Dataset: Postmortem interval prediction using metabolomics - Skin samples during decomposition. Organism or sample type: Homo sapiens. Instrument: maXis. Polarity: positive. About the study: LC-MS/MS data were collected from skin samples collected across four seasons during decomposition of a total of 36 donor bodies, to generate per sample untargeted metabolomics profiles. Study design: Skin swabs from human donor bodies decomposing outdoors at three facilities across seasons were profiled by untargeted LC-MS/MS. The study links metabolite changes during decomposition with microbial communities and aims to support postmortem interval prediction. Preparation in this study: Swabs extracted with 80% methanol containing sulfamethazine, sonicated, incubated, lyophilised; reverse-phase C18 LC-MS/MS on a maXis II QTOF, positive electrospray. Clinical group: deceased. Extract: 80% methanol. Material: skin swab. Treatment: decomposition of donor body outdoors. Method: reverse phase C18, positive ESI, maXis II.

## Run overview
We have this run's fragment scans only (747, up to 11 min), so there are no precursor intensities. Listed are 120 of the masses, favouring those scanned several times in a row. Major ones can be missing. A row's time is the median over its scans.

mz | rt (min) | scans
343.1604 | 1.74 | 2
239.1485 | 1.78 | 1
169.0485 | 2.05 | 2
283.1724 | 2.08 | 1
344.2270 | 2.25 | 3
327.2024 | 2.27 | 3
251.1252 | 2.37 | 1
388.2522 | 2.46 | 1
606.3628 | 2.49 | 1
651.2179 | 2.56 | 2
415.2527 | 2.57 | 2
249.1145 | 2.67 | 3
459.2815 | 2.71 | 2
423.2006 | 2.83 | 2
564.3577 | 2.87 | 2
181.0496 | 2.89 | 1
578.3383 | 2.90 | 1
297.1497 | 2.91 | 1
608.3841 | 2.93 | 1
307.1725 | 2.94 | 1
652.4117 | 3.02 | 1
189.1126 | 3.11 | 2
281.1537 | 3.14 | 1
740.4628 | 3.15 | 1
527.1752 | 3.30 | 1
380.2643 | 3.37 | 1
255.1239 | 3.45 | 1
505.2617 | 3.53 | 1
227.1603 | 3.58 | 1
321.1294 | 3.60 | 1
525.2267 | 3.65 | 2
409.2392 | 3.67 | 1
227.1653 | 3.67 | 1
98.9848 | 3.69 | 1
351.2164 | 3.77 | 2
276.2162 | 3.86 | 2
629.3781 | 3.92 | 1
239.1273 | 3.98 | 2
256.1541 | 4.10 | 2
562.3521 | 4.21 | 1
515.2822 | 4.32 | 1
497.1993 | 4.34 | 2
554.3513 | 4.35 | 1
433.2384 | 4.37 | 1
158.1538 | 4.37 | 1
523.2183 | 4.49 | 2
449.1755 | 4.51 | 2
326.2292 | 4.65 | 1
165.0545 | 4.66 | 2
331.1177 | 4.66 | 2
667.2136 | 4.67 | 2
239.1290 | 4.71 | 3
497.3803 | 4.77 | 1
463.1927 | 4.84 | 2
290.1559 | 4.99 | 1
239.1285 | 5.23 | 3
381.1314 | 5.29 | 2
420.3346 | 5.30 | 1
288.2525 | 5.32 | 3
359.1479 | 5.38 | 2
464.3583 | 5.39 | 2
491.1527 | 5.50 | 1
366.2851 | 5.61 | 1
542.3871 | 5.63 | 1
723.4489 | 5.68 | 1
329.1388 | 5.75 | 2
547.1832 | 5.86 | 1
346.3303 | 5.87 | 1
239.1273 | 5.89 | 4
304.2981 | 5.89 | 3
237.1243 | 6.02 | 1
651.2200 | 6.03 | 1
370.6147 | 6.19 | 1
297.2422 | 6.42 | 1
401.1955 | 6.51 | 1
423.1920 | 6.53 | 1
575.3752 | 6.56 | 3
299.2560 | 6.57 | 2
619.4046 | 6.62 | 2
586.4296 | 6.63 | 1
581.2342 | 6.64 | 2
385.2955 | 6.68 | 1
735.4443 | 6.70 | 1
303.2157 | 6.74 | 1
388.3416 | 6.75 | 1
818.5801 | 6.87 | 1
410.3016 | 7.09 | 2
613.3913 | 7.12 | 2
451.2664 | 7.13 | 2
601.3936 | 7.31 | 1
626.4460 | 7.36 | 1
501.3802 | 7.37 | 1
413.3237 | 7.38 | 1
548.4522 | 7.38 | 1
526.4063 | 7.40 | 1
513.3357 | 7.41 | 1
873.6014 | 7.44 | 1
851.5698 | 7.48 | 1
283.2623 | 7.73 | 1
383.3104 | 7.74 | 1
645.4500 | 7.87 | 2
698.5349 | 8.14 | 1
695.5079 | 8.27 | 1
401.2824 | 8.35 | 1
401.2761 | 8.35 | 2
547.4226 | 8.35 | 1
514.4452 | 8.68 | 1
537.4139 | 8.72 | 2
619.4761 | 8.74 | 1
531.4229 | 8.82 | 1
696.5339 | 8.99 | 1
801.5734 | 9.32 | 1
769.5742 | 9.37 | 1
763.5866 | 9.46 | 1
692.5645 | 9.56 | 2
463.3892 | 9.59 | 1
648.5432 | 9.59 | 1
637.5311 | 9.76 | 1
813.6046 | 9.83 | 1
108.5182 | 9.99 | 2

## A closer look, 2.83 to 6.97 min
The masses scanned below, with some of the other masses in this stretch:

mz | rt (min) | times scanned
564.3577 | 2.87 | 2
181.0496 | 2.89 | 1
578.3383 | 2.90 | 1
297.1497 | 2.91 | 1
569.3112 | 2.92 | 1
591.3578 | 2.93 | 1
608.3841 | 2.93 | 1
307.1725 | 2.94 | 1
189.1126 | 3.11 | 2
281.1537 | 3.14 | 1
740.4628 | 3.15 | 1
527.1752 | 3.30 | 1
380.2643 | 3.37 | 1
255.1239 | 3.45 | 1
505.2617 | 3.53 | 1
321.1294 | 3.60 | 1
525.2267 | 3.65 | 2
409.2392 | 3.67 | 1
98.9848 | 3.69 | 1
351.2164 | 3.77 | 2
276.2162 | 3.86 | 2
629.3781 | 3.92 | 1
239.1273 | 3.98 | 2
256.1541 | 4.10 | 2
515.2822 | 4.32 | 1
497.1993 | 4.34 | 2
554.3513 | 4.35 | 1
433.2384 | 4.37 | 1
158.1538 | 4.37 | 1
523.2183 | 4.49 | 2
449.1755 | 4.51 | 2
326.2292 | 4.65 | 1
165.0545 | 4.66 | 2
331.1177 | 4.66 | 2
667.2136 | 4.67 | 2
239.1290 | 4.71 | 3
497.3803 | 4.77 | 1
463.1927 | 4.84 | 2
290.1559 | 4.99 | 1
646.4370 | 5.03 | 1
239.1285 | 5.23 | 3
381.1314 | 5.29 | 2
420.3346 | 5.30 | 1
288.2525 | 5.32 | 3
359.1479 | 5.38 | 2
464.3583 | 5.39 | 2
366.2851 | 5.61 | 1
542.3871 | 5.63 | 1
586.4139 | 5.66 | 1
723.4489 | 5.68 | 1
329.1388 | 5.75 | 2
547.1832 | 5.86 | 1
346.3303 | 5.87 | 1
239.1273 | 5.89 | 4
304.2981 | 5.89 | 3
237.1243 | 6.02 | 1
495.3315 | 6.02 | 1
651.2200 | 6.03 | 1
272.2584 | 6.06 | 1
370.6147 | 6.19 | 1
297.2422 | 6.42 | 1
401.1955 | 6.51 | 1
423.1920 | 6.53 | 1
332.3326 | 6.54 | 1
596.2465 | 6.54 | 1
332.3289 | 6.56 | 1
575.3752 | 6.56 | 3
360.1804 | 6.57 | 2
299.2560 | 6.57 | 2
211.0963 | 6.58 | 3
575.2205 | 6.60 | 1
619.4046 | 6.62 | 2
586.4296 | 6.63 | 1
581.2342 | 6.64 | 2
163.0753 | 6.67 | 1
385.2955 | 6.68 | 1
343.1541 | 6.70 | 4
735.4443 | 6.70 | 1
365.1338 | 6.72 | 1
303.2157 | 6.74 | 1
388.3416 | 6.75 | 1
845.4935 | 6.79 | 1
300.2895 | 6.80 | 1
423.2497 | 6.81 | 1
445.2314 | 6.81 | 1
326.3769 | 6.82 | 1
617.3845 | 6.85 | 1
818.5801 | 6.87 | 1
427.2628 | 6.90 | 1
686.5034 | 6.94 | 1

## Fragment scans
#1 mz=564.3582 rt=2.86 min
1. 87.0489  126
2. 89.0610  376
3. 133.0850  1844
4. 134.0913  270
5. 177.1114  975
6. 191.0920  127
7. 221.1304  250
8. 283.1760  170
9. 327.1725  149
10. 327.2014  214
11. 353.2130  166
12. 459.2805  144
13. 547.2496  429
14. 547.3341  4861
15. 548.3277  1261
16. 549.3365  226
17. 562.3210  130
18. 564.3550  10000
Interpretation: The ion is C24H54NO13+. Likely class: Organooxygen compounds.
Annotated peaks:
  564.3550 C24H54NO13+ precursor
  548.3277 C23H50NO13+ (CH4 lost)
  547.3341 C24H51O13+ (NH3 lost)
  327.2014 C14H31O8+
  221.1304 C17H17+
  177.1114 C8H17O4+
  133.0850 C6H13O3+
  89.0610 C4H9O2+

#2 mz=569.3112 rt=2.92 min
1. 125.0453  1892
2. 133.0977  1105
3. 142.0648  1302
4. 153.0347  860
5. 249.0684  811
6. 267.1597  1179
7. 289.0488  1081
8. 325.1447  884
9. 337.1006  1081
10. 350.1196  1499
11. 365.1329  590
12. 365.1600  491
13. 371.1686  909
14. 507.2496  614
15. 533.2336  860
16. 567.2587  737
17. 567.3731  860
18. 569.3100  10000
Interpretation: Tentatively dodecaethylene glycol, OCCOCCOCCOCCOCCOCCOCCOCCOCCOCCOCCOCCO (C24H50O13, [M+Na]+). Another ion of the same compound would help confirm this.
Annotated peaks:
  569.3100 C24H50NaO13+ precursor
  365.1329 C11H25O13+
  337.1006 C9H21O13+
  125.0453 C3H9O5+

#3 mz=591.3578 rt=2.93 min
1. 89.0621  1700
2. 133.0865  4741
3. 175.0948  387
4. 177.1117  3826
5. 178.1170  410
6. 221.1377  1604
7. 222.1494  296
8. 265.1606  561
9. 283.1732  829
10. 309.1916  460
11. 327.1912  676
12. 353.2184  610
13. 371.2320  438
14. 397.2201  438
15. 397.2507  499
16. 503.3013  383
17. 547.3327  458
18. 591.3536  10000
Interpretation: Likely HO-PEG13-OH, OCCOCCOCCOCCOCCOCCOCCOCCOCCOCCOCCOCCOCCO (C26H54O14, [M+H]+). Likely class: Organooxygen compounds.
Annotated peaks:
  591.3536 C26H55O14+ precursor
  547.3327 C24H51O13+ (C2H4O lost)
  503.3013 C22H47O12+ (piece *OCCOCCOCCOCCOCCOCCOCCOCCOCCOCCOCCO)
  353.2184 C16H33O8+ (piece *CCOCCOCCOCCOCCOCCOCCOCCO)
  309.1916 C14H29O7+ (piece *CCOCCOCCOCCOCCOCCOCCO)
  283.1732 C12H27O7+ (piece *OCCOCCOCCOCCOCCOCCO)
  265.1606 C19H21O+
  221.1377 C10H21O5+ (piece *CCOCCOCCOCCOCCO)
  177.1117 C8H17O4+ (piece *CCOCCOCCOCCO)
  175.0948 C8H15O4+
  133.0865 C6H13O3+ (piece *CCOCCOCCO)
Candidates for C26H54O14 [M+H]+, with the chance of each:
  HO-PEG13-OH, OCCOCCOCCOCCOCCOCCOCCOCCOCCOCCOCCOCCOCCO, p=89%
  none of these, p=11%

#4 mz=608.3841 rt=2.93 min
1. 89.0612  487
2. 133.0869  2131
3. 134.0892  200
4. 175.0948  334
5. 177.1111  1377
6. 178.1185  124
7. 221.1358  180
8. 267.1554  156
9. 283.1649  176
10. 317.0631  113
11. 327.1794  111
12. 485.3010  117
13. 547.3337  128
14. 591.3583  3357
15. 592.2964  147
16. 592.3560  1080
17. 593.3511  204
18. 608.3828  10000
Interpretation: Comes out with scan 3, and the two masses fit one molecule, C26H54O14, as [M+H]+ there and [M+NH4]+ here. So this ion is probably C26H58NO14+.
Annotated peaks:
  608.3828 C26H58NO14+ precursor
  592.3560 C25H54NO14+ (CH4 lost)
  591.3583 C26H55O14+ (NH3 lost)
  177.1111 C8H17O4+
  175.0948 C8H15O4+
  133.0869 C6H13O3+
  89.0612 C4H9O2+

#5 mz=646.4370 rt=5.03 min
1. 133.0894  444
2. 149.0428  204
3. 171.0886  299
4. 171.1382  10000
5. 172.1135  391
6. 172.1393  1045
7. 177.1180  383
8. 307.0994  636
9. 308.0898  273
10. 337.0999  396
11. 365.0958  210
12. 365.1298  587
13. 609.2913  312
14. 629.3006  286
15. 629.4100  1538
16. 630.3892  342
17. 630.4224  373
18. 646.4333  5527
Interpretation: Ion C30H64NO13+, likely [M+NH4]+ of C30H60O13; structure open. Likely class: Fatty Acyls.
Annotated peaks:
  646.4333 C30H64NO13+ precursor
  629.4100 C30H61O13+ (NH3 lost)
  365.1298 C11H25O13+
  171.1382 C10H19O2+
Candidates for C30H60O13 [M+NH4]+, with the chance of each:
  CCCCCCCC(=O)OCCOCCOCCOCCOCCOCCOCCOCCOCCOCCOCCO, p=46%
  CCCCC(CC)C(=O)OCCOCCOCCOCCOCCOCCOCCOCCOCCOCCOCCO, p=11%
  none of these, p=43%

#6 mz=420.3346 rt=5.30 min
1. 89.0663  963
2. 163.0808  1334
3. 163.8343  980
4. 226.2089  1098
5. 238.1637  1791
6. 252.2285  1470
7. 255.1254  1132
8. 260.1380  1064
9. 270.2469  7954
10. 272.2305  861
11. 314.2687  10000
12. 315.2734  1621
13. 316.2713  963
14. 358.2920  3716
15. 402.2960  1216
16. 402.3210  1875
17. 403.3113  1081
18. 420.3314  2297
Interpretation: Ion formula probably C22H46NO6+. This scan alone may not settle the call.
Annotated peaks:
  420.3314 C22H46NO6+ precursor
  402.3210 C22H44NO5+ (H2O lost)
  358.2920 C20H40NO4+ (C2H6O2 lost)
  314.2687 C18H36NO3+
  238.1637 C10H24NO5+
Candidates for C22H45NO6 [M+H]+, with the chance of each:
  CCCCCCCCCCCC(=O)NCCOCCOCCOCCOCCO, p=38%
  none of these, p=62%

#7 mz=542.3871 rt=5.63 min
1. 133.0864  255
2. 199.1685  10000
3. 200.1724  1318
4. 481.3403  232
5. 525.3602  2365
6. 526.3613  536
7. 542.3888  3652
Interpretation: Ion C26H56NO10+, likely [M+NH4]+ of C26H52O10; structure open. Likely class: Fatty Acyls.
Annotated peaks:
  542.3888 C26H56NO10+ precursor
  525.3602 C26H53O10+ (NH3 lost)
  199.1685 C12H23O2+
Candidates for C26H52O10 [M+NH4]+, with the chance of each:
  CCCCCCCCCC(=O)OCCOCCOCCOCCOCCOCCOCCOCCO, p=46%
  none of these, p=54%

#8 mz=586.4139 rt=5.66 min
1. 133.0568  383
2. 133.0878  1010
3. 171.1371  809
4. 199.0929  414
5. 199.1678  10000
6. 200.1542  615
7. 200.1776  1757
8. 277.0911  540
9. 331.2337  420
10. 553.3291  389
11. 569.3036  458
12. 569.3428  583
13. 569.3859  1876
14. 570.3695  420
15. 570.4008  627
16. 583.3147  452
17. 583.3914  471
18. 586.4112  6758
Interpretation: Tentatively CCCCCCCCCC(=O)OCCOCCOCCOCCOCCOCCOCCOCCOCCO (C28H56O11, [M+NH4]+). Likely class: Fatty Acyls. This scan alone may not settle the call.
Annotated peaks:
  586.4112 C28H60NO11+ precursor
  569.3859 C28H57O11+ (NH3 lost)
  277.0911 C11H17O8+
  199.1678 C12H23O2+
  171.1371 C10H19O2+
Candidates for C28H56O11 [M+NH4]+, with the chance of each:
  CCCCCCCCCC(=O)OCCOCCOCCOCCOCCOCCOCCOCCOCCO, p=64%
  none of these, p=36%

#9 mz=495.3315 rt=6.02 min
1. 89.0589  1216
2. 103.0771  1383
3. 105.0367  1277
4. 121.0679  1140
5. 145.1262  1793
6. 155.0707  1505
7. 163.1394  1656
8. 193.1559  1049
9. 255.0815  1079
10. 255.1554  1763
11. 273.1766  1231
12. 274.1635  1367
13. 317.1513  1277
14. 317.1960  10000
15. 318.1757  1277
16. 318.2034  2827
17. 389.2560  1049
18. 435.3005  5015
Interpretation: Fragments with one fitting formula: 103.0771 C5H11O2+, 89.0589 C4H9O2+. No confident formula. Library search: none.

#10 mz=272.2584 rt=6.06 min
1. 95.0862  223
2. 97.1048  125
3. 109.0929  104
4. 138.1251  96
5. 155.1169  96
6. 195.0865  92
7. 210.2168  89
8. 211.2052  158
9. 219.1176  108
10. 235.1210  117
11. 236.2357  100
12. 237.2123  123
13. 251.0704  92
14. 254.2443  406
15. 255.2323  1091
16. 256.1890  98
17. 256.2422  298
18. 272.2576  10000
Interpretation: The ion is C16H34NO2+.
Annotated peaks:
  272.2576 C16H34NO2+ precursor
  255.2323 C16H31O2+ (NH3 lost)
  236.2357 C16H30N+ (2 H2O lost)
  211.2052 C14H27O+ (C2H7NO lost)
  95.0862 C7H11+

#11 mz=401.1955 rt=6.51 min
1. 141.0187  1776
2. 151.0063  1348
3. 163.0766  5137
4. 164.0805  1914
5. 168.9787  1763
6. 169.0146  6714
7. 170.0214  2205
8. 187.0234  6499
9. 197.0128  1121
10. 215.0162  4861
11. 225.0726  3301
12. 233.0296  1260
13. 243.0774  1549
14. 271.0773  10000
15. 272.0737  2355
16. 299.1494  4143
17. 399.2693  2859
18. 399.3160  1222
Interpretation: Ion formula probably C23H29O6+. This scan alone may not settle the call. Some main peaks are unassigned, so the spectrum may be mixed.

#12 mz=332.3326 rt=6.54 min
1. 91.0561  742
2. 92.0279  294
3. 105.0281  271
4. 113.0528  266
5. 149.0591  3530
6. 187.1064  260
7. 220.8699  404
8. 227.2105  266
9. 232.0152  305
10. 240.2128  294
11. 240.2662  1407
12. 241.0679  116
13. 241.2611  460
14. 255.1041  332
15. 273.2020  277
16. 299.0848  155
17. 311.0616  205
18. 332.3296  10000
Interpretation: The ion is C23H42N+. This scan alone may not settle the call.

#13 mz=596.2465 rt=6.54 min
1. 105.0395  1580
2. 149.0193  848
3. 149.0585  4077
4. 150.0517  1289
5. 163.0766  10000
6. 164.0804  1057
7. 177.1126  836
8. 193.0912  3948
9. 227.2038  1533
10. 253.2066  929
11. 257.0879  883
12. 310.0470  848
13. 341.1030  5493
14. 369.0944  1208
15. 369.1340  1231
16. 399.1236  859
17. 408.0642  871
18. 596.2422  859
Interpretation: Ion C32H38NO10+, likely [M+NH4]+ of C32H34O10; structure open. This scan alone may not settle the call.
Annotated peaks:
  596.2422 C32H38NO10+ precursor
  369.1340 C21H21O6+
  369.0944 C20H17O7+
  341.1030 C19H17O6+
  257.0879 C8H17O9+
  177.1126 C8H17O4+
  163.0766 C10H11O2+
  149.0585 C9H9O2+

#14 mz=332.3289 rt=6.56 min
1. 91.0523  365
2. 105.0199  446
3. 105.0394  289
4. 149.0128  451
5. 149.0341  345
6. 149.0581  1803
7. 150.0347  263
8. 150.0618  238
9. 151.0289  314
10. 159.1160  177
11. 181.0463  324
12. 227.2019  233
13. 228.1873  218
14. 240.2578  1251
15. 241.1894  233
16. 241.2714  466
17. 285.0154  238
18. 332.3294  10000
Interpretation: The ion is C23H42N+. This scan alone may not settle the call.

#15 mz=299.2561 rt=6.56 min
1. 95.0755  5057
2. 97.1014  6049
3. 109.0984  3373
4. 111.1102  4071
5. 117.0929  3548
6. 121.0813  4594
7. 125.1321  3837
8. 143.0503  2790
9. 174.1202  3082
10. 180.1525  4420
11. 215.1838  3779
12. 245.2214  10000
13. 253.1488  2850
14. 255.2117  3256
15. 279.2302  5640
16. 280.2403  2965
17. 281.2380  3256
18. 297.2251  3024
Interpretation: Fragments with one fitting formula: 125.1321 C9H17+, 97.1014 C7H13+. No confident formula. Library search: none.

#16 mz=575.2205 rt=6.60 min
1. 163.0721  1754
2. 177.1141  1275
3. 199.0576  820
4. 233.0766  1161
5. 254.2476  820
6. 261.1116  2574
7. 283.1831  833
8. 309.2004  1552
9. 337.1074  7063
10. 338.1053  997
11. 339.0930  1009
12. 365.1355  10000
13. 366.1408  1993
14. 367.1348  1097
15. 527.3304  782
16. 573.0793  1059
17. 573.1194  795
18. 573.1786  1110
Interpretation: Ion C31H36NaO9+, likely [M+Na]+ of C31H36O9; structure open. This scan alone may not settle the call.
Annotated peaks:
  233.0766 C11H14NaO4+
  199.0576 C7H12NaO5+
  163.0721 C8H12NaO2+

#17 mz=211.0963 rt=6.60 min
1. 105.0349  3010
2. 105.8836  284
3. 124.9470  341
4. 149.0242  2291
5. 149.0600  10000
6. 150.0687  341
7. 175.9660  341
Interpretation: Likely 2-(2-Hydroxyethoxy)ethyl benzoate, O=C(OCCOCCO)c1ccccc1 (C11H14O4, [M+H]+). Likely class: Benzene and substituted derivatives.
Annotated peaks:
  149.0600 C9H9O2+ (piece *CCOC(=O)c1ccccc1)
  149.0242 C8H5O3+
  105.0349 C7H5O+ benzoyl
Candidates for C11H14O4 [M+H]+, with the chance of each:
  2-(2-Hydroxyethoxy)ethyl benzoate, O=C(OCCOCCO)c1ccccc1, p=73%
  none of these, p=27%

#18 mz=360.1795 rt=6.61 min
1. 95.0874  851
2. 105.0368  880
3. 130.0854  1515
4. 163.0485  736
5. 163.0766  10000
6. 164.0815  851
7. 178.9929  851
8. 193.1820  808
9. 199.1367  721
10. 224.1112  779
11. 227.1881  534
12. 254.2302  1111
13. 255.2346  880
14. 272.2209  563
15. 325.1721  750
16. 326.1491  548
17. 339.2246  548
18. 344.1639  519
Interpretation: Ion formula probably C20H26NO5+.
Annotated peaks:
  163.0766 C10H11O2+
  130.0854 C6H12NO2+
Candidates for C20H22O5 [M+NH4]+, with the chance of each:
  Di(propylene glycol) dibenzoate, CC(COCC(C)OC(=O)c1ccccc1)OC(=O)c1ccccc1, p=11%
  none of these, p=89%

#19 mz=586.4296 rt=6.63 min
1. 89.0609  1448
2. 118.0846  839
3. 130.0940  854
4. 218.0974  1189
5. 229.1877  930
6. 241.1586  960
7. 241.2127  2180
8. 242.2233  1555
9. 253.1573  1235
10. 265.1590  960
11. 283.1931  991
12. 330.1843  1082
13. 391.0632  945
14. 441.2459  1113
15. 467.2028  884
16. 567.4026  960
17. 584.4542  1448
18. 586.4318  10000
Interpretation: Ion formula probably C32H60NO8+. The call may need more than this one scan.

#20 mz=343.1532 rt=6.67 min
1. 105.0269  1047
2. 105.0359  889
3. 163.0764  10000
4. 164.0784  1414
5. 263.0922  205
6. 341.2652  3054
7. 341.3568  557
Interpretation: Tentatively Di(propylene glycol) dibenzoate, CC(COCC(C)OC(=O)c1ccccc1)OC(=O)c1ccccc1 (C20H22O5, [M+H]+). This scan alone may not settle the call.
Annotated peaks:
  163.0764 C10H11O2+
Candidates for C20H22O5 [M+H]+, with the chance of each:
  Di(propylene glycol) dibenzoate, CC(COCC(C)OC(=O)c1ccccc1)OC(=O)c1ccccc1, p=60%
  2-(2-benzoyloxypropoxy)propyl benzoate, CC(COC(=O)c1ccccc1)OCC(C)OC(=O)c1ccccc1, p=6%
  3-(3-benzoyloxypropoxy)propyl benzoate, O=C(OCCCOCCCOC(=O)c1ccccc1)c1ccccc1, p=4%
  none of these, p=30%

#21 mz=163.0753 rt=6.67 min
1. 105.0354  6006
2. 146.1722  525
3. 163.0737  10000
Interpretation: The ion is C10H11O2+. This scan alone may not settle the call.
Annotated peaks:
  163.0737 C10H11O2+ precursor
  105.0354 C7H5O+ (C3H6O lost)
Candidates for C10H10O2 [M+H]+, with the chance of each:
  Benzoylacetone, CC(=O)CC(=O)c1ccccc1, p=26%
  Allyl benzoate, C=CCOC(=O)c1ccccc1, p=19%
  none of these, p=55%

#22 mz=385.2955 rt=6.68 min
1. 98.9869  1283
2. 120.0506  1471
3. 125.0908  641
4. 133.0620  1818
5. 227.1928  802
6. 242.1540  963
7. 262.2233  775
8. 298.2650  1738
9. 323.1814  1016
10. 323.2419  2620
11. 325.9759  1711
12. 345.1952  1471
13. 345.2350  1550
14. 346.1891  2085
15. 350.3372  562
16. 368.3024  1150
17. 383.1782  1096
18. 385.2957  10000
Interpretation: Ion formula probably C22H41O5+. This scan alone may not settle the call. Some main peaks are unassigned, so the spectrum may be mixed.

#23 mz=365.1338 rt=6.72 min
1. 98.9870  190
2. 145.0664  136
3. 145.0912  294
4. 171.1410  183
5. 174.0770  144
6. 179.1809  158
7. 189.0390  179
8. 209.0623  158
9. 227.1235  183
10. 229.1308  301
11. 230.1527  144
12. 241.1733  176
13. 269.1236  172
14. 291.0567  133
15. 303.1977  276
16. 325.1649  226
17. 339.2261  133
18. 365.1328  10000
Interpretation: The ion is C20H22NaO5+. Another ion of the same compound would help confirm this.

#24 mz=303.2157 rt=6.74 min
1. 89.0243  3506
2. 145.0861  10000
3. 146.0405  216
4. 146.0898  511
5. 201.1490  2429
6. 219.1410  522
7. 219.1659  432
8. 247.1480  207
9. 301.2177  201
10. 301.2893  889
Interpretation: Tentatively dibutyl 2-butoxybutanedioate, CCCCOC(=O)CC(OCCCC)C(=O)OCCCC (C16H30O5, [M+H]+). This scan alone may not settle the call.
Annotated peaks:
  201.1490 C11H21O3+
  145.0861 C7H13O3+
  89.0243 C3H5O3+
Candidates for C16H30O5 [M+H]+, with the chance of each:
  dibutyl 2-butoxybutanedioate, CCCCOC(=O)CC(OCCCC)C(=O)OCCCC, p=67%
  bis(2-methylpropyl) 2-(2-methylpropoxy)butanedioate, CC(C)COC(=O)CC(OCC(C)C)C(=O)OCC(C)C, p=3%
  none of these, p=30%

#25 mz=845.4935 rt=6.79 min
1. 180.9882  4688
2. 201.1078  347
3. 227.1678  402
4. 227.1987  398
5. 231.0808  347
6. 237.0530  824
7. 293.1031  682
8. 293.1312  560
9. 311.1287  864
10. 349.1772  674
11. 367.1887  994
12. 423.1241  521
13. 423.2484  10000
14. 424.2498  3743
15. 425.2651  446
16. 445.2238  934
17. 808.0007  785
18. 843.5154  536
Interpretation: Ion formula probably C40H79O14P2+.
Annotated peaks:
  293.1031 C15H17O6+
  180.9882 C4H6O6P+

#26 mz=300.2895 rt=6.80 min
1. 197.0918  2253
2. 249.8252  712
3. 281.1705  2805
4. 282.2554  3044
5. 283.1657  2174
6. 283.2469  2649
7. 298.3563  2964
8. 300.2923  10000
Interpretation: Ion formula probably C18H38NO2+.

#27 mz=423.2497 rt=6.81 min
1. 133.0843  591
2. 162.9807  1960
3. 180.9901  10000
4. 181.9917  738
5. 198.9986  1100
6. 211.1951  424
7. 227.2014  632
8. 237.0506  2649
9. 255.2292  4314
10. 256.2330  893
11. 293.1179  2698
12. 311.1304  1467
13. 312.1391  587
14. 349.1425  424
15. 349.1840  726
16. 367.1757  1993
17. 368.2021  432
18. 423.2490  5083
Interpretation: Ion formula probably C20H40O7P+.
Annotated peaks:
  423.2490 C20H40O7P+ precursor
  293.1179 C12H22O6P+
  255.2292 C16H31O2+
  237.0506 C8H14O6P+
  227.2014 C14H27O2+
  198.9986 C4H8O7P+
  180.9901 C4H6O6P+
  162.9807 C4H4O5P+
  133.0843 C6H13O3+
Candidates for C20H39O7P [M+H]+, with the chance of each:
  dibutyl 2-dibutoxyphosphorylbutanedioate, CCCCOC(=O)CC(C(=O)OCCCC)P(=O)(OCCCC)OCCCC, p=38%
  none of these, p=62%

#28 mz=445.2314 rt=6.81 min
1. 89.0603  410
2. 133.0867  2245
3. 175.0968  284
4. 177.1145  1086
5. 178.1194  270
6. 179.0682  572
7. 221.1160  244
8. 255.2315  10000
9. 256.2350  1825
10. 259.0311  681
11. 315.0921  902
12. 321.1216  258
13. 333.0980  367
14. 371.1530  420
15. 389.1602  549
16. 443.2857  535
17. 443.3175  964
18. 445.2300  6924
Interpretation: Likely dibutyl 2-dibutoxyphosphorylbutanedioate, CCCCOC(=O)CC(C(=O)OCCCC)P(=O)(OCCCC)OCCCC (C20H39O7P, [M+Na]+). Another ion of the same compound would help confirm this.
Annotated peaks:
  445.2300 C20H39NaO7P+ precursor
  255.2315 C16H31O2+
  179.0682 C8H12NaO3+
  133.0867 C6H13O3+
  89.0603 C4H9O2+

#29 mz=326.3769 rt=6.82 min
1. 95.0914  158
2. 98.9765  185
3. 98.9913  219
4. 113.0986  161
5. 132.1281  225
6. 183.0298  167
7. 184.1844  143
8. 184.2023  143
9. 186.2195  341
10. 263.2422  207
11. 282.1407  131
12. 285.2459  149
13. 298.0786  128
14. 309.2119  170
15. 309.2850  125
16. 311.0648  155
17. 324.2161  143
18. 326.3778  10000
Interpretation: Ion formula probably C22H48N+.

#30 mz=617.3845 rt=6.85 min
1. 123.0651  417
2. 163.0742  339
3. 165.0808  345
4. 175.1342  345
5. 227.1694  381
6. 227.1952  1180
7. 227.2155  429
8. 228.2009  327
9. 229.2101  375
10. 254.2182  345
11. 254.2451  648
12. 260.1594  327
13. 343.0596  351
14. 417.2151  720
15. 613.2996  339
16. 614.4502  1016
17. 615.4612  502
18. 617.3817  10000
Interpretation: Ion formula probably C30H58NaO11+. The call may need more than this one scan.

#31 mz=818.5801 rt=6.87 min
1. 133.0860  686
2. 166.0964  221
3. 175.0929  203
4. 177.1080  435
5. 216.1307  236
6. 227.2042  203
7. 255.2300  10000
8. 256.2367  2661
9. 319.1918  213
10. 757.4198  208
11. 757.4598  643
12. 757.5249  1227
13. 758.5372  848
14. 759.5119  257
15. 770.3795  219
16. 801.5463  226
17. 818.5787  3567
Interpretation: [M+NH4]+ of C40H80O15; probably CCCCCCCCCCCCCC(=O)OCCOCCOCCOCCOCCOCCOCCOCCOCCOCCOCCOCCOCCO or a near isomer. Likely class: Fatty Acyls.
Annotated peaks:
  818.5787 C40H84NO15+ precursor
  757.5249 C38H77O14+ (C2H7NO lost)
  255.2300 C16H31O2+
  133.0860 C6H13O3+

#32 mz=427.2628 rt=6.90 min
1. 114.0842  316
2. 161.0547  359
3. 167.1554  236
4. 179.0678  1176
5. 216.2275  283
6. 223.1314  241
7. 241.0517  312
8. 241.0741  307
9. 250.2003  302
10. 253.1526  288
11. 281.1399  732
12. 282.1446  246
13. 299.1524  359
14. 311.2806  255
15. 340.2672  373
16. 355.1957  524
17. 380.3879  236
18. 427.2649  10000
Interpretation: Fragments with one fitting formula: 167.1554 C10H19N2+. No confident formula. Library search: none.

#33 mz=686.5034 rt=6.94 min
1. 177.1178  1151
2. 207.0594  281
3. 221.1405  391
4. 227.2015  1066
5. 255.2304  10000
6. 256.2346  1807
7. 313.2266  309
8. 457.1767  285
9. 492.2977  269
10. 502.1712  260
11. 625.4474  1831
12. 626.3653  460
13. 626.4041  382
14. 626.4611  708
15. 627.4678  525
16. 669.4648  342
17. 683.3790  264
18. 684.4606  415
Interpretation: Ion formula probably C34H72NO12+. Another ion of the same compound would help confirm this.
Annotated peaks:
  627.4678 C32H67O11+ (C2H5NO lost)
  625.4474 C32H65O11+ (C2H7NO lost)
  255.2304 C16H31O2+
  227.2015 C14H27O2+

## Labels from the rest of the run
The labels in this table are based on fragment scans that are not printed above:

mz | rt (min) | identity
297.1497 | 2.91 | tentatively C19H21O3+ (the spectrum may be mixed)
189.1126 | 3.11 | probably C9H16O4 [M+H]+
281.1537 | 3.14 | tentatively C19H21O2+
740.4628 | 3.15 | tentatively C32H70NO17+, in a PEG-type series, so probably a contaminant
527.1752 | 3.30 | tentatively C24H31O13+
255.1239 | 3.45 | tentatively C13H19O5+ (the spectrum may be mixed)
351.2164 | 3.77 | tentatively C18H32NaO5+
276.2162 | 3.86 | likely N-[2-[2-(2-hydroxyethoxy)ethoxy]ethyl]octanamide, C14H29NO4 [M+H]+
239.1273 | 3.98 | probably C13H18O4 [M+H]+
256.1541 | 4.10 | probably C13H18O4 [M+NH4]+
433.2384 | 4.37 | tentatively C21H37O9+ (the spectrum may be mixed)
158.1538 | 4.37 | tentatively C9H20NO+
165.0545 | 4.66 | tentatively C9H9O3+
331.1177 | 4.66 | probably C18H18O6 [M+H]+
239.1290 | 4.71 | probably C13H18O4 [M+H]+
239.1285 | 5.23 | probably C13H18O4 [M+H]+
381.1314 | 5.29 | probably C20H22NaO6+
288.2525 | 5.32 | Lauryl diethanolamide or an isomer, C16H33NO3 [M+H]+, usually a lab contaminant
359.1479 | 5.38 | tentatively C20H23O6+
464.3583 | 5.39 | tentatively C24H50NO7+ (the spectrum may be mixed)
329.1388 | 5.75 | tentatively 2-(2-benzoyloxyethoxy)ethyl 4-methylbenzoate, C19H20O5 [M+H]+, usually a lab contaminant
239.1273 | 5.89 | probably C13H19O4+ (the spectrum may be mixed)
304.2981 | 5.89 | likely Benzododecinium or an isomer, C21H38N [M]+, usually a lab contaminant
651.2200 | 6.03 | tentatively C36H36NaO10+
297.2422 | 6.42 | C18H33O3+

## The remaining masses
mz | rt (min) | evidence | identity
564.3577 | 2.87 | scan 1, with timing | probably [M+NH4]+ of the molecule that gives 569.3112 (tentatively dodecaethylene glycol), usually a lab contaminant
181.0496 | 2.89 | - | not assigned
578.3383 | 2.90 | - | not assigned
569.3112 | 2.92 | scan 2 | tentatively dodecaethylene glycol, C24H50O13 [M+Na]+, usually a lab contaminant
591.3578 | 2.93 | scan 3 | likely HO-PEG13-OH, C26H54O14 [M+H]+, usually a lab contaminant
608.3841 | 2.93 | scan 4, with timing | probably [M+NH4]+ of the molecule that gives 591.3578 (likely HO-PEG13-OH), usually a lab contaminant
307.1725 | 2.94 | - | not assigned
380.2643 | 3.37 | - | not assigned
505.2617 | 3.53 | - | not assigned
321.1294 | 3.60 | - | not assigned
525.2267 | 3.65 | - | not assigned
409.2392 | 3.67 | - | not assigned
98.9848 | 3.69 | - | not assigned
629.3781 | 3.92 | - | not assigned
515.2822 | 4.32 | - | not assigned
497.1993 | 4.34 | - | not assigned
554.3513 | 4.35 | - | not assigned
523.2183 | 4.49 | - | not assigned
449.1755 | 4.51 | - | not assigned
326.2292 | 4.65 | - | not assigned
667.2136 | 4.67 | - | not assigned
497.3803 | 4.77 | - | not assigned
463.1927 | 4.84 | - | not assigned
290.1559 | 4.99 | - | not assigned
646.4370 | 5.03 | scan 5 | probably C30H60O13 [M+NH4]+
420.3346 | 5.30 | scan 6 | tentatively C22H46NO6+
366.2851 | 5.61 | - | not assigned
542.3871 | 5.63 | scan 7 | probably C26H52O10 [M+NH4]+
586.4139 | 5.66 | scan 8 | tentatively CCCCCCCCCC(=O)OCCOCCOCCOCCOCCOCCOCCOCCOCCO, C28H56O11 [M+NH4]+, usually a lab contaminant
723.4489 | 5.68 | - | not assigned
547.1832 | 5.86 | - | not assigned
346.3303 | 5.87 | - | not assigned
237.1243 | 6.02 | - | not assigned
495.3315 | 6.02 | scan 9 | not assigned
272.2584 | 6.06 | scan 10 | C16H34NO2+
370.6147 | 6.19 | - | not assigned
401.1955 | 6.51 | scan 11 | tentatively C23H29O6+ (the spectrum may be mixed)
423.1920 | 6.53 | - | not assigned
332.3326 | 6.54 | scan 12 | probably C23H42N+
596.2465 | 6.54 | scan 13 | probably C32H34O10 [M+NH4]+
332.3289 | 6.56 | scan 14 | probably C23H42N+
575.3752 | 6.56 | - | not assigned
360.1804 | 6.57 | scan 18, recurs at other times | tentatively C20H26NO5+ (perhaps background, or a peak's tail)
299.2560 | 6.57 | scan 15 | not assigned
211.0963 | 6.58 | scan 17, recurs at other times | likely 2-(2-Hydroxyethoxy)ethyl benzoate, C11H14O4 [M+H]+, usually a lab contaminant (perhaps background, or a peak's tail)
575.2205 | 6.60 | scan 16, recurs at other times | probably C31H36O9 [M+Na]+ (perhaps background, or a peak's tail)
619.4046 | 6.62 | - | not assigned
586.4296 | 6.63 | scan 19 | tentatively C32H60NO8+
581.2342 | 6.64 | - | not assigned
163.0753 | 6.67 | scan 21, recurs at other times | probably C10H11O2+ (perhaps background, or a peak's tail)
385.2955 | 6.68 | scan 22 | tentatively C22H41O5+ (the spectrum may be mixed)
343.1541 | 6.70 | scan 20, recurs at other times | tentatively Di(propylene glycol) dibenzoate, C20H22O5 [M+H]+, usually a lab contaminant (perhaps background, or a peak's tail)
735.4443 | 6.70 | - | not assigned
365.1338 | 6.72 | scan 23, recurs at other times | probably C20H22NaO5+ (perhaps background, or a peak's tail)
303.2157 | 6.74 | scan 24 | tentatively dibutyl 2-butoxybutanedioate, C16H30O5 [M+H]+, usually a lab contaminant
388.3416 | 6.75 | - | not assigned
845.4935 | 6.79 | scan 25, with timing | probably [2M+H]+ of the molecule that gives 445.2314 (likely dibutyl 2-dibutoxyphosphorylbutanedioate), usually a lab contaminant
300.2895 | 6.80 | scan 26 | tentatively C18H38NO2+
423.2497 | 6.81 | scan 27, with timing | probably [M+H]+ of the molecule that gives 445.2314 (likely dibutyl 2-dibutoxyphosphorylbutanedioate), usually a lab contaminant
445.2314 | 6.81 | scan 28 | likely dibutyl 2-dibutoxyphosphorylbutanedioate, C20H39O7P [M+Na]+, usually a lab contaminant
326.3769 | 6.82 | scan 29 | tentatively C22H48N+
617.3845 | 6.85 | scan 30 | tentatively C30H58NaO11+
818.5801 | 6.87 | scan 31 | likely CCCCCCCCCCCCCC(=O)OCCOCCOCCOCCOCCOCCOCCOCCOCCOCCOCCOCCOCCO or an isomer, C40H80O15 [M+NH4]+, usually a lab contaminant
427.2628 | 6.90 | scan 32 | not assigned
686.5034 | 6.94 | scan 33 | tentatively C34H72NO12+

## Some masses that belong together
- At 2.92 min, 2 masses probably come from one molecule, tentatively dodecaethylene glycol (C24H50O13), usually a lab contaminant: 569.3112 [M+Na]+ and 564.3577 [M+NH4]+.
- At 2.93 min, 2 masses probably come from one molecule, likely HO-PEG13-OH (C26H54O14), usually a lab contaminant: 591.3578 [M+H]+ and 608.3841 [M+NH4]+.
- At 6.81 min, 3 masses probably come from one molecule, likely dibutyl 2-dibutoxyphosphorylbutanedioate (C20H39O7P), usually a lab contaminant: 445.2314 [M+Na]+, 423.2497 [M+H]+ and 845.4935 [2M+H]+.